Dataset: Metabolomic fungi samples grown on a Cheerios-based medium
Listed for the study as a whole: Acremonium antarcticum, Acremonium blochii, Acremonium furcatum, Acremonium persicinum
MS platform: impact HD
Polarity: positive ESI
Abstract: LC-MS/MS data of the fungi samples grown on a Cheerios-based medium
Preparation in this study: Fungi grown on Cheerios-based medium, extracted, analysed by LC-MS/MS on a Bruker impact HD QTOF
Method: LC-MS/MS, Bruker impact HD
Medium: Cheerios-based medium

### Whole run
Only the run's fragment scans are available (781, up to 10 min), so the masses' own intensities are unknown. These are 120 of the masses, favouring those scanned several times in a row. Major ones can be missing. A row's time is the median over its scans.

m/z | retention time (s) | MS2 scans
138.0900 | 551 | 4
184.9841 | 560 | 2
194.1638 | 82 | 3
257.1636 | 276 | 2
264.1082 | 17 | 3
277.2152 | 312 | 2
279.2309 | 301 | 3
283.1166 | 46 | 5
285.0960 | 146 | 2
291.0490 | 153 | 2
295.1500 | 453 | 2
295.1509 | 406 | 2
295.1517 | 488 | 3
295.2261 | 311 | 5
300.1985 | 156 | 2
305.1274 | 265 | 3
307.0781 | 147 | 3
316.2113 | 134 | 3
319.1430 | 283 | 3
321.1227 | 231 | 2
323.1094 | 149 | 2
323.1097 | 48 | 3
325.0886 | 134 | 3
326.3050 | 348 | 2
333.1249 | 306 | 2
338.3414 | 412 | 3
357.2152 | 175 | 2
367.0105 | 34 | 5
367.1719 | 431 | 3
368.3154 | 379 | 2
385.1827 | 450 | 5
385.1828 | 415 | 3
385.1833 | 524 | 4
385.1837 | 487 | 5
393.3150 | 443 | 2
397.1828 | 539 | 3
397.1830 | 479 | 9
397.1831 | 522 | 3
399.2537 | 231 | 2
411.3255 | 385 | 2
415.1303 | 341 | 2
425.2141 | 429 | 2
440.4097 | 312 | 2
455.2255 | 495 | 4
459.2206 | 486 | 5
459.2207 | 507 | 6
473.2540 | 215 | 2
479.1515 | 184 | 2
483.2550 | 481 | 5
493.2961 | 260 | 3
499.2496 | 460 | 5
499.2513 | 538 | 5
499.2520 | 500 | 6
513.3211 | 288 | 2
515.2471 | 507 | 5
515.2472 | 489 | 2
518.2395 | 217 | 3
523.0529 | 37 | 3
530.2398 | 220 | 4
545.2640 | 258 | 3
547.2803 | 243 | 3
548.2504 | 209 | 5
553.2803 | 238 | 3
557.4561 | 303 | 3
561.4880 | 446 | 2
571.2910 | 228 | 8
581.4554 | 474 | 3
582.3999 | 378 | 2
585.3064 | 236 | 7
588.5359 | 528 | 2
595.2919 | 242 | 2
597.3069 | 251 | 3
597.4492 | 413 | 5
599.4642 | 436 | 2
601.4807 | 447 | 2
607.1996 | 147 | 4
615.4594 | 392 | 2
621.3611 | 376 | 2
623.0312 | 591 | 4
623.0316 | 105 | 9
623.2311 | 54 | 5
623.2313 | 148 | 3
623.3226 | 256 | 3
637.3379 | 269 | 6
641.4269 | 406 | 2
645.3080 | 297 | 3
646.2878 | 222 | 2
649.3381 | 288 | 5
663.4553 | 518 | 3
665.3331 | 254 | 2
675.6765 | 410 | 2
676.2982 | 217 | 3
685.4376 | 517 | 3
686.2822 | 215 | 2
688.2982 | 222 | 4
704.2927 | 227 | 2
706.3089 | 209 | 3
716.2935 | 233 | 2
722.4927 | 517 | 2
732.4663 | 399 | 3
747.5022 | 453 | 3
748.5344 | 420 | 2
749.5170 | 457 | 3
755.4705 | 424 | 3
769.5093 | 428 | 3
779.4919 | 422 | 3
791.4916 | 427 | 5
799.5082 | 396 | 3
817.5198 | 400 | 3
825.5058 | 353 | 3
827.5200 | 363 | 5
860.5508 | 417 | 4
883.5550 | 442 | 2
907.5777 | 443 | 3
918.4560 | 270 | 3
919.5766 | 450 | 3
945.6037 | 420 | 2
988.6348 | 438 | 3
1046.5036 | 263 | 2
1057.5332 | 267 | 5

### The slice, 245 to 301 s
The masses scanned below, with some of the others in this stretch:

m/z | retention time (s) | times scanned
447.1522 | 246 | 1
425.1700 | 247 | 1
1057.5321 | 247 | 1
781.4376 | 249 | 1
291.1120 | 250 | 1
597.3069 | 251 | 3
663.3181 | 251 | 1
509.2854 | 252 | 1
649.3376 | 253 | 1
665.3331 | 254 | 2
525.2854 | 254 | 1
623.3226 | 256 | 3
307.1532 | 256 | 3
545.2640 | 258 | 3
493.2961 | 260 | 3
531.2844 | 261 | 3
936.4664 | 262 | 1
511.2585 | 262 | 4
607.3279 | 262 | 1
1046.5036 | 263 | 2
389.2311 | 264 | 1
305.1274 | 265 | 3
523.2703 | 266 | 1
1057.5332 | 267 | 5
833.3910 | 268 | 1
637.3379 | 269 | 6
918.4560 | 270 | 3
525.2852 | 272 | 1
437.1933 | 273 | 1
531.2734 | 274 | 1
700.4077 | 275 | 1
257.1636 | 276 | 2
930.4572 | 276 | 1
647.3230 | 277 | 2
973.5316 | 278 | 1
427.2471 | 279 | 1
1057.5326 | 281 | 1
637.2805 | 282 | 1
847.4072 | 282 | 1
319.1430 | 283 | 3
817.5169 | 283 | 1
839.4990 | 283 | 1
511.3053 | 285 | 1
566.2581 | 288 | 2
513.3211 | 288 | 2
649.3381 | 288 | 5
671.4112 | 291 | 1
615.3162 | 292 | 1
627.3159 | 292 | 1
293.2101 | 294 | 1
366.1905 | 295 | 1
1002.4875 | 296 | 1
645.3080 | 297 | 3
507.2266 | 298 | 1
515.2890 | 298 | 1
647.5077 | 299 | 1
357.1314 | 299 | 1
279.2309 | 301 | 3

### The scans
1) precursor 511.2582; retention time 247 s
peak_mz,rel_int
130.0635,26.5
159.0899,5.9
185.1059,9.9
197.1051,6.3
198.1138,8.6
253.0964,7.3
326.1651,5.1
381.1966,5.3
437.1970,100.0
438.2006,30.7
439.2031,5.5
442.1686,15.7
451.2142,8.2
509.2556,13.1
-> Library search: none. Candidate ion formulas, none certain: C32H35N2O4+, score 0.30. Fragments with one fitting formula: 159.0899 C10H11N2+, 130.0635 C9H8N+. Often a marker: 130.0635 (indole methylene); isomers are possible.

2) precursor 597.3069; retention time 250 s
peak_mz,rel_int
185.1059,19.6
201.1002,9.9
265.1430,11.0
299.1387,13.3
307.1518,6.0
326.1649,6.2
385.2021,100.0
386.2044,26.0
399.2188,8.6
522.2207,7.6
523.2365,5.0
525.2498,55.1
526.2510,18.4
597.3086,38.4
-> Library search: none. No formula scored well.

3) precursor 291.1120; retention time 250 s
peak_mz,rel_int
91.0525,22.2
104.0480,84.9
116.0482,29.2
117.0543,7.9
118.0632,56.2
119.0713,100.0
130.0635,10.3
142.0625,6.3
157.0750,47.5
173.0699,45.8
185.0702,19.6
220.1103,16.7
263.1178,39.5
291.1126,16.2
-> [M+H]+ of Piperafizine B (C18H14N2O2); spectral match. O=c1[nH]c(=Cc2ccccc2)c(=O)[nH]c1=Cc1ccccc1.
Peak formulas, by exact mass:
- m/z 91.0525 C7H7+ benzyl/tropylium
- m/z 104.0480 C7H6N+ loss of C11H9NO2
- m/z 116.0482 C8H6N+ loss of C10H9NO2
- m/z 118.0632 C8H8N+ loss of C10H7NO2
- m/z 119.0713 C8H9N+•
- m/z 130.0635 C9H8N+ loss of C9H7NO2
- m/z 157.0750 C10H9N2+ loss of C8H6O2
- m/z 173.0699 C10H9N2O+ loss of C8H6O
- m/z 185.0702 C11H9N2O+ loss of C7H6O
- m/z 220.1103 C16H14N+ loss of C2HNO2
- m/z 291.1126 precursor

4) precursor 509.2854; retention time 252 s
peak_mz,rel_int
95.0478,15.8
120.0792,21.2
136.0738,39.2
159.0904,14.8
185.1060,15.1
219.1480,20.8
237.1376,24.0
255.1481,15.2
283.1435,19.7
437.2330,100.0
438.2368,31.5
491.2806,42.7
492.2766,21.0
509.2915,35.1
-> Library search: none. No formula scored well. Fragments with one fitting formula: 159.0904 C10H11N2+, 120.0792 C8H10N+. Often a marker: 120.0792 (phenylalanine immonium); isomers are possible.

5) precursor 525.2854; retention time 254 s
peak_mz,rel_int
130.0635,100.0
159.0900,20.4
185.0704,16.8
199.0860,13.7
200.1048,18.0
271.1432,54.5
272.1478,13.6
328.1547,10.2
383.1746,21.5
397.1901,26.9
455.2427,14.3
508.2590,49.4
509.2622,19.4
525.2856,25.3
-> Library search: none. No formula scored well. Fragments with one fitting formula: 159.0900 C10H11N2+, 130.0635 C9H8N+. Often a marker: 159.0900 (tryptophan immonium), 130.0635 (indole methylene); isomers are possible.

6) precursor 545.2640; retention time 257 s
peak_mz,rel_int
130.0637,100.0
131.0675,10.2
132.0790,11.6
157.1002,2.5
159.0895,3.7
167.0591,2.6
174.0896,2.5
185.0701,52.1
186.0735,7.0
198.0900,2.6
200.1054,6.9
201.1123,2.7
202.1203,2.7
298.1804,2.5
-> The ion is C32H37N2O6+. Confidence 0.93.
Peak formulas, by exact mass:
- m/z 130.0637 C9H8N+
- m/z 132.0790 C9H10N+
- m/z 185.0701 C11H9N2O+
- m/z 200.1054 C13H14NO+

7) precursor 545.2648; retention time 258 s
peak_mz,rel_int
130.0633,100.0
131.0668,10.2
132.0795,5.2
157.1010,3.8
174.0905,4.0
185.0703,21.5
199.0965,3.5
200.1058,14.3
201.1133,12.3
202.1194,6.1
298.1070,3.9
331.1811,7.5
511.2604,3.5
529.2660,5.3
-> The ion is C32H37N2O6+. Confidence 0.93.
Peak formulas, by exact mass:
- m/z 130.0633 C9H8N+
- m/z 132.0795 C9H10N+
- m/z 200.1058 C13H14NO+
- m/z 201.1133 C13H15NO+•

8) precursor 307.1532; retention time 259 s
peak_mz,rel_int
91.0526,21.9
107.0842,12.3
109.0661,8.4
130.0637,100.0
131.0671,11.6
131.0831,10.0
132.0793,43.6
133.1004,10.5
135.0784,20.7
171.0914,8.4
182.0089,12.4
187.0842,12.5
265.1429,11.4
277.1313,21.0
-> The ion is C17H23O5+. A better scan would help confirm this.

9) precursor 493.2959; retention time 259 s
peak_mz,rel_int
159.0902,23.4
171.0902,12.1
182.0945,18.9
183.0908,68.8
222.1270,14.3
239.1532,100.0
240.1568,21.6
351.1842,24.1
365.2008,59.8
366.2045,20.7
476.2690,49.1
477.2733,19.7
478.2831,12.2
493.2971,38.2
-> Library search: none. No formula scored well. Fragments with one fitting formula: 171.0902 C11H11N2+, 159.0902 C10H11N2+. Often a marker: 159.0902 (tryptophan immonium); isomers are possible.

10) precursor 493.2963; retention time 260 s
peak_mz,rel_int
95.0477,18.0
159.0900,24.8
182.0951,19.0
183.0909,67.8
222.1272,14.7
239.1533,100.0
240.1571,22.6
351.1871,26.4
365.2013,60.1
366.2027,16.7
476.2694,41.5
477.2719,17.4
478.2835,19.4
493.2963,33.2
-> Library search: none. No formula scored well. Fragments with one fitting formula: 159.0900 C10H11N2+. Often a marker: 159.0900 (tryptophan immonium); isomers are possible.

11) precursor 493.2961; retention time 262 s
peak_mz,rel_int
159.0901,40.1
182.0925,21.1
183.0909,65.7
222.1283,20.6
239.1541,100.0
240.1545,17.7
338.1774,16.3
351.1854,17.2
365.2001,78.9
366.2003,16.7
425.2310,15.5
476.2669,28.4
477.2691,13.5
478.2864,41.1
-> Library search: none. No formula scored well. Mass differences fit NH3 to 476.2669, C5H8 to 425.2310. Fragments with one fitting formula: 159.0901 C10H11N2+. Often a marker: 159.0901 (tryptophan immonium); isomers are possible.

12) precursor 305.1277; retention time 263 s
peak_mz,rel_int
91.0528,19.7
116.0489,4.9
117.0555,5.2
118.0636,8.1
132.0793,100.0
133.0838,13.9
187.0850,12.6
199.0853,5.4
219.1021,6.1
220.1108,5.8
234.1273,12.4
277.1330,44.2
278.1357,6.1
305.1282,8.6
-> Tentatively 3,6-dibenzylidene-1-methylpiperazine-2,5-dione, Cn1c(=Cc2ccccc2)c(O)nc(=Cc2ccccc2)c1=O or a related isomer (C19H16N2O2, [M+H]+). Confidence 0.51.
Peak formulas, by exact mass:
- m/z 91.0528 C7H7+
- m/z 116.0489 C8H6N+ loss of C11H11NO2
- m/z 118.0636 C8H8N+ loss of C11H9NO2
- m/z 132.0793 C9H10N+ loss of C10H7NO2
- m/z 187.0850 C11H11N2O+ loss of C8H6O
- m/z 199.0853 C12H11N2O+ loss of C7H6O
- m/z 220.1108 C16H14N+ loss of C3H3NO2
- m/z 305.1282 precursor
Structure candidates for C19H16N2O2 [M+H]+, most likely first:
- 3,6-dibenzylidene-1-methylpiperazine-2,5-dione, Cn1c(=Cc2ccccc2)c(O)nc(=Cc2ccccc2)c1=O 0.41
- something else 0.59

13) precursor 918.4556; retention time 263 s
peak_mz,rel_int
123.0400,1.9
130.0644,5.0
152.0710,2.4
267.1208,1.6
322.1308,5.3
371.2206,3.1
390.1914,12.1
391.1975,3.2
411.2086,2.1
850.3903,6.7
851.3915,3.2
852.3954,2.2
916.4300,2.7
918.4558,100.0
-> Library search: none. No formula scored well. Mass differences fit C5H8 to 850.3903. Fragments with one fitting formula: 130.0644 C9H8N+. Often a marker: 130.0644 (indole methylene); isomers are possible.

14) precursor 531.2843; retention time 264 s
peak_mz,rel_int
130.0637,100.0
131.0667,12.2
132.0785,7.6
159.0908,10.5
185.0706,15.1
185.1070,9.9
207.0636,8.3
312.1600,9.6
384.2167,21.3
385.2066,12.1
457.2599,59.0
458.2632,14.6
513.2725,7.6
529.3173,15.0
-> Ion formula probably C32H39N2O5+. Confidence 0.70.
Peak formulas, by exact mass:
- m/z 130.0637 C9H8N+
- m/z 159.0908 C10H11N2+
- m/z 207.0636 C11H11O4+
- m/z 384.2167 C26H28N2O+•
- m/z 385.2066 C22H29N2O4+ loss of C10H10O
- m/z 513.2725 C32H37N2O4+ loss of H2O

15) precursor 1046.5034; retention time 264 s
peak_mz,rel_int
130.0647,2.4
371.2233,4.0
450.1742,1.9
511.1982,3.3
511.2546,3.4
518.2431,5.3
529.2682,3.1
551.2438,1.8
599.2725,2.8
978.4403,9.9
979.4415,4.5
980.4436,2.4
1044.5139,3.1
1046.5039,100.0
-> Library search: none. No formula scored well. Fragments with one fitting formula: 130.0647 C9H8N+. Often a marker: 130.0647 (indole methylene); isomers are possible.

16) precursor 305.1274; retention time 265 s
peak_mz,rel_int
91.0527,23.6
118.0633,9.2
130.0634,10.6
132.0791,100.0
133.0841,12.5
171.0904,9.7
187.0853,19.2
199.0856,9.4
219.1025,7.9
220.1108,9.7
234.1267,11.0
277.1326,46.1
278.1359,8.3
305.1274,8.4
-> Tentatively 3,6-dibenzylidene-1-methylpiperazine-2,5-dione, Cn1c(=Cc2ccccc2)c(O)nc(=Cc2ccccc2)c1=O or a related isomer (C19H16N2O2, [M+H]+). Confidence 0.51.
Peak formulas, by exact mass:
- m/z 91.0527 C7H7+
- m/z 118.0633 C8H8N+ loss of C11H9NO2
- m/z 130.0634 C9H8N+ loss of C10H9NO2
- m/z 132.0791 C9H10N+ loss of C10H7NO2
- m/z 171.0904 C11H11N2+ loss of C8H6O2
- m/z 187.0853 C11H11N2O+ loss of C8H6O
- m/z 199.0856 C12H11N2O+ loss of C7H6O
- m/z 220.1108 C16H14N+ loss of C3H3NO2
- m/z 234.1267 C17H16N+ loss of C2HNO2
- m/z 305.1274 precursor
Structure candidates for C19H16N2O2 [M+H]+, most likely first:
- 3,6-dibenzylidene-1-methylpiperazine-2,5-dione, Cn1c(=Cc2ccccc2)c(O)nc(=Cc2ccccc2)c1=O 0.41
- something else 0.59

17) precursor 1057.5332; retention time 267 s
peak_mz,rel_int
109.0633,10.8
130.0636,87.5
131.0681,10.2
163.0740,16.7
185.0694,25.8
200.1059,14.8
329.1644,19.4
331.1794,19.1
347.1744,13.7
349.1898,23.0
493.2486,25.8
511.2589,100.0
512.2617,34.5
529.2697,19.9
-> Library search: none. No formula scored well. Fragments with one fitting formula: 130.0636 C9H8N+. Often a marker: 130.0636 (indole methylene); isomers are possible.

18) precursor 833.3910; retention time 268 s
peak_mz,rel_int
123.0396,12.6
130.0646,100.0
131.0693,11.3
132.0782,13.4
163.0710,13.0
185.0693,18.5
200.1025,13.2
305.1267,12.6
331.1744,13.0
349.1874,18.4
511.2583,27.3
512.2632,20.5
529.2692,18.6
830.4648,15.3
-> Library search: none. No formula scored well. Fragments with one fitting formula: 130.0646 C9H8N+. Often a marker: 130.0646 (indole methylene); isomers are possible.

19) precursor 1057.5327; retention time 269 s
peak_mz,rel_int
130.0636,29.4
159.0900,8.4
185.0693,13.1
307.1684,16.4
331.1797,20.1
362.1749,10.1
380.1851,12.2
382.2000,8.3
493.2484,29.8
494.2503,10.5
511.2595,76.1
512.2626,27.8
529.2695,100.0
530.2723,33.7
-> The ion at 529.2695 would be the monomer if this is a proton-bound dimer. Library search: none. No formula scored well. Fragments with one fitting formula: 159.0900 C10H11N2+, 130.0636 C9H8N+. Often a marker: 130.0636 (indole methylene); isomers are possible.

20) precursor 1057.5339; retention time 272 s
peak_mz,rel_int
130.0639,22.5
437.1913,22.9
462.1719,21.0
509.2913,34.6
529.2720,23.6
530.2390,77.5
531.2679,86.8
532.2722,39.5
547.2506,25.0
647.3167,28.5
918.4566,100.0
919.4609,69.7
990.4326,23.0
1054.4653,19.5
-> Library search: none. No formula scored well. Fragments with one fitting formula: 130.0639 C9H8N+. Often a marker: 130.0639 (indole methylene); isomers are possible.

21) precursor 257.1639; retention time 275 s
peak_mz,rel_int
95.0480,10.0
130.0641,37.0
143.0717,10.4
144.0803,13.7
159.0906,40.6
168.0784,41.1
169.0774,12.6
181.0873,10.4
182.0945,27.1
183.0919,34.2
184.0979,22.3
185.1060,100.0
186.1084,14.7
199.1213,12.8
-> Ion formula probably C16H21N2O+. Confidence 0.69.
Peak formulas, by exact mass:
- m/z 95.0480 C6H7O+ loss of C10H14N2
- m/z 130.0641 C9H8N+ loss of C7H13NO
- m/z 143.0717 C10H9N+•
- m/z 144.0803 C10H10N+ loss of C6H11NO
- m/z 159.0906 C10H11N2+ loss of C6H10O
- m/z 168.0784 C12H10N+ loss of C4H11NO
- m/z 181.0873 C13H11N+•
- m/z 182.0945 C13H12N+ loss of C3H9NO
- m/z 184.0979 C12H12N2+•
- m/z 185.1060 C12H13N2+ loss of C4H8O
- m/z 199.1213 C13H15N2+ loss of C3H6O

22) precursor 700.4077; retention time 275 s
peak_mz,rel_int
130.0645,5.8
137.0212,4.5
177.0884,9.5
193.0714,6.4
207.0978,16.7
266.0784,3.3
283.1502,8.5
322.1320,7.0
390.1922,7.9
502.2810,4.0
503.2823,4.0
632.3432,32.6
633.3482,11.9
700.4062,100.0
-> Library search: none. No formula scored well. Mass differences fit C5H8 to 632.3432. Fragments with one fitting formula: 130.0645 C9H8N+. Often a marker: 130.0645 (indole methylene); isomers are possible.

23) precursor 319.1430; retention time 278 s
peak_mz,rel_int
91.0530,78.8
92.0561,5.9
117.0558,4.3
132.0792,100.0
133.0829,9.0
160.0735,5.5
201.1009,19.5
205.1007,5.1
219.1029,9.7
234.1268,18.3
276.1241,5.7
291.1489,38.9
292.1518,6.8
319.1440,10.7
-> Ion C20H19N2O2+, likely [M+H]+ of C20H18N2O2; structure open. Confidence 0.97.
Peak formulas, by exact mass:
- m/z 91.0530 C7H7+
- m/z 132.0792 C9H10N+ loss of C11H9NO2
- m/z 160.0735 C10H10NO+ loss of C10H9NO
- m/z 201.1009 C12H13N2O+ loss of C8H6O
- m/z 234.1268 C17H16N+ loss of C3H3NO2
- m/z 319.1440 precursor
Structure candidates for C20H18N2O2 [M+H]+, most likely first:
- 3,6-dibenzylidene-1,4-dimethylpiperazine-2,5-dione, Cn1c(=O)c(=Cc2ccccc2)n(C)c(=O)c1=Cc1ccccc1 0.48
- something else 0.52

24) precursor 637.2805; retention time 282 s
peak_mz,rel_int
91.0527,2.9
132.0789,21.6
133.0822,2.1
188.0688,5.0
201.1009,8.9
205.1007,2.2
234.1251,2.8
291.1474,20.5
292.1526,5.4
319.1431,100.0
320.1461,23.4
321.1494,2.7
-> Elutes with scan 23, and together they fit one molecule, C20H18N2O2, as [M+H]+ there and [2M+H]+ here. So this ion is probably C40H37N4O4+.

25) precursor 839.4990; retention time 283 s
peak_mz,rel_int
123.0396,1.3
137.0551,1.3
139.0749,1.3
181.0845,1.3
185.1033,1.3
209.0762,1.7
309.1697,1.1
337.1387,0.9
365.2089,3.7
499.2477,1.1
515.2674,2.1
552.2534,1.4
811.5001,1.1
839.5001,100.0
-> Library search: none. No formula scored well. Mass differences fit CO to 811.5001. Fragments with one fitting formula: 139.0749 C8H11O2+.

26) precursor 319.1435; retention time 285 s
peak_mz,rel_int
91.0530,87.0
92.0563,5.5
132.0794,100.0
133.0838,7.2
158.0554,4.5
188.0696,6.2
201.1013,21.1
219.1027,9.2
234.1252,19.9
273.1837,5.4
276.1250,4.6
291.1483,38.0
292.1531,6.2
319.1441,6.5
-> Ion C20H19N2O2+, likely [M+H]+ of C20H18N2O2; structure open. Confidence 0.97.
Peak formulas, by exact mass:
- m/z 91.0530 C7H7+
- m/z 132.0794 C9H10N+ loss of C11H9NO2
- m/z 188.0696 C11H10NO2+ loss of C9H9N
- m/z 201.1013 C12H13N2O+ loss of C8H6O
- m/z 234.1252 C17H16N+ loss of C3H3NO2
- m/z 319.1441 precursor
Structure candidates for C20H18N2O2 [M+H]+, most likely first:
- 3,6-dibenzylidene-1,4-dimethylpiperazine-2,5-dione, Cn1c(=O)c(=Cc2ccccc2)n(C)c(=O)c1=Cc1ccccc1 0.48
- something else 0.52

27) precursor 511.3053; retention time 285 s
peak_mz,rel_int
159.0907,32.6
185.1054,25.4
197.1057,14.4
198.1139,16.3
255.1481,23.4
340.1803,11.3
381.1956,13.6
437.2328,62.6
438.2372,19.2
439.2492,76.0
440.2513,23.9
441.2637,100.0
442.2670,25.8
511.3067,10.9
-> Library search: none. No formula scored well. Fragments with one fitting formula: 159.0907 C10H11N2+. Often a marker: 159.0907 (tryptophan immonium); isomers are possible.

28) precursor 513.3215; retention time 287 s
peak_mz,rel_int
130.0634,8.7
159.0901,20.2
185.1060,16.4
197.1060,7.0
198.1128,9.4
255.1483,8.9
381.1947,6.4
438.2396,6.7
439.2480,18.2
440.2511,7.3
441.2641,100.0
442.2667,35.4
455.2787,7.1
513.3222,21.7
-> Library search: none. Candidate ion formulas, none certain: C32H41N4O2+, score 0.15. Fragments with one fitting formula: 159.0901 C10H11N2+, 130.0634 C9H8N+. Often a marker: 159.0901 (tryptophan immonium); isomers are possible.

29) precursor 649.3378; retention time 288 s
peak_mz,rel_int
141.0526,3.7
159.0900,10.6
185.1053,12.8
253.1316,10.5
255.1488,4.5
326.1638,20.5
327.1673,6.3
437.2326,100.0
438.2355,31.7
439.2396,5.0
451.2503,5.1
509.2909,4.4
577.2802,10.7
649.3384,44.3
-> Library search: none. Candidate ion formulas, none certain: C27H49N6O12+, score 0.11. Fragments with one fitting formula: 159.0900 C10H11N2+.

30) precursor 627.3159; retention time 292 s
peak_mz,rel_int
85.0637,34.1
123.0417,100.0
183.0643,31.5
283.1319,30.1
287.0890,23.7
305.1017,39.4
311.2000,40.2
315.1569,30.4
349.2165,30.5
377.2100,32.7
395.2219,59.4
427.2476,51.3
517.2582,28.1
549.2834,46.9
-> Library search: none. No formula scored well.

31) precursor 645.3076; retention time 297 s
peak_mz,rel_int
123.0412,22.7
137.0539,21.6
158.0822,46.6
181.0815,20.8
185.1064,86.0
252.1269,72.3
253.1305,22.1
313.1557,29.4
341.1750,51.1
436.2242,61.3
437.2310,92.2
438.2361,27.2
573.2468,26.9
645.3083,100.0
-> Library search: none. No formula scored well.

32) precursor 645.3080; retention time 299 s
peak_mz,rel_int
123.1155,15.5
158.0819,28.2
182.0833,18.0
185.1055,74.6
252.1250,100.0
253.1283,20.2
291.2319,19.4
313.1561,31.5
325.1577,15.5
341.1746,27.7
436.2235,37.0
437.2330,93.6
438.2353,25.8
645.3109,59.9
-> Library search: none. No formula scored well. Fragments with one fitting formula: 123.1155 C9H15+.

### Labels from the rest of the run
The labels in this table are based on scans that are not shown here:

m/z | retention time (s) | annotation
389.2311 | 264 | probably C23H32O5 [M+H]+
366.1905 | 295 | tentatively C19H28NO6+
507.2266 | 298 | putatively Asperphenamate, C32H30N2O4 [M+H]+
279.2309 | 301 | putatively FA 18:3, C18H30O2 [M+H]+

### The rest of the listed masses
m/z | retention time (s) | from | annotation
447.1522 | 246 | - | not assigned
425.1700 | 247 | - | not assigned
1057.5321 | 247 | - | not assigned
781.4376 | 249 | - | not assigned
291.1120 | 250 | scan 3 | putatively Piperafizine B, C18H14N2O2 [M+H]+
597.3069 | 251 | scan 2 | not assigned
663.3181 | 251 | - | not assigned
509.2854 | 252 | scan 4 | not assigned
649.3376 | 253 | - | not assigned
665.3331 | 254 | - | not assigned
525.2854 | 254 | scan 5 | not assigned
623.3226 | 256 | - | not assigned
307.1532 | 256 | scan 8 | probably C17H23O5+
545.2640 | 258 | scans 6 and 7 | C32H37N2O6+
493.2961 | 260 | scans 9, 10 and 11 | not assigned
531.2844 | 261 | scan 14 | tentatively C32H39N2O5+
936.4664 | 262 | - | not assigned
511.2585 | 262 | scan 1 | not assigned
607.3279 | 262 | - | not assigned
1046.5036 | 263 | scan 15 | not assigned
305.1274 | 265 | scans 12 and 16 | tentatively 3,6-dibenzylidene-1-methylpiperazine-2,5-dione or an isomer, C19H16N2O2 [M+H]+
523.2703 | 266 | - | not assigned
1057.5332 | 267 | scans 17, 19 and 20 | not assigned
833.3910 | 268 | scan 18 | not assigned
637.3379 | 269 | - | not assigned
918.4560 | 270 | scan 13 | not assigned
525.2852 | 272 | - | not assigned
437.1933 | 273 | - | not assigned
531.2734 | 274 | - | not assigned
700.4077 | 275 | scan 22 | not assigned
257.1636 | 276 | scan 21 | tentatively C16H21N2O+
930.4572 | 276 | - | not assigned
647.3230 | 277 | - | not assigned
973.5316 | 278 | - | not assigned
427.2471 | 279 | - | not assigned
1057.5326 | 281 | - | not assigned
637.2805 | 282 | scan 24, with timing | probably [2M+H]+ of the molecule that gives 319.1430 (C20H18N2O2)
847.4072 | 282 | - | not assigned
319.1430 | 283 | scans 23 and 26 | probably C20H18N2O2 [M+H]+
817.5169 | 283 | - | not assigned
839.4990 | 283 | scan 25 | not assigned
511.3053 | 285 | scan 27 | not assigned
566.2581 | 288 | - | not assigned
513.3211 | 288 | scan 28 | not assigned
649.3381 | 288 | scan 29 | not assigned
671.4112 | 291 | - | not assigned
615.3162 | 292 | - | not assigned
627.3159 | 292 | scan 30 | not assigned
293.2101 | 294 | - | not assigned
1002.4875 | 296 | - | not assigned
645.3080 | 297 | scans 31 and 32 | not assigned
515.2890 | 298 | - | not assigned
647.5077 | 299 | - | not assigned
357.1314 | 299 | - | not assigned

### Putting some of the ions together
- At 283 s, 2 masses probably come from one molecule, C20H18N2O2: 319.1430 [M+H]+ and 637.2805 [2M+H]+.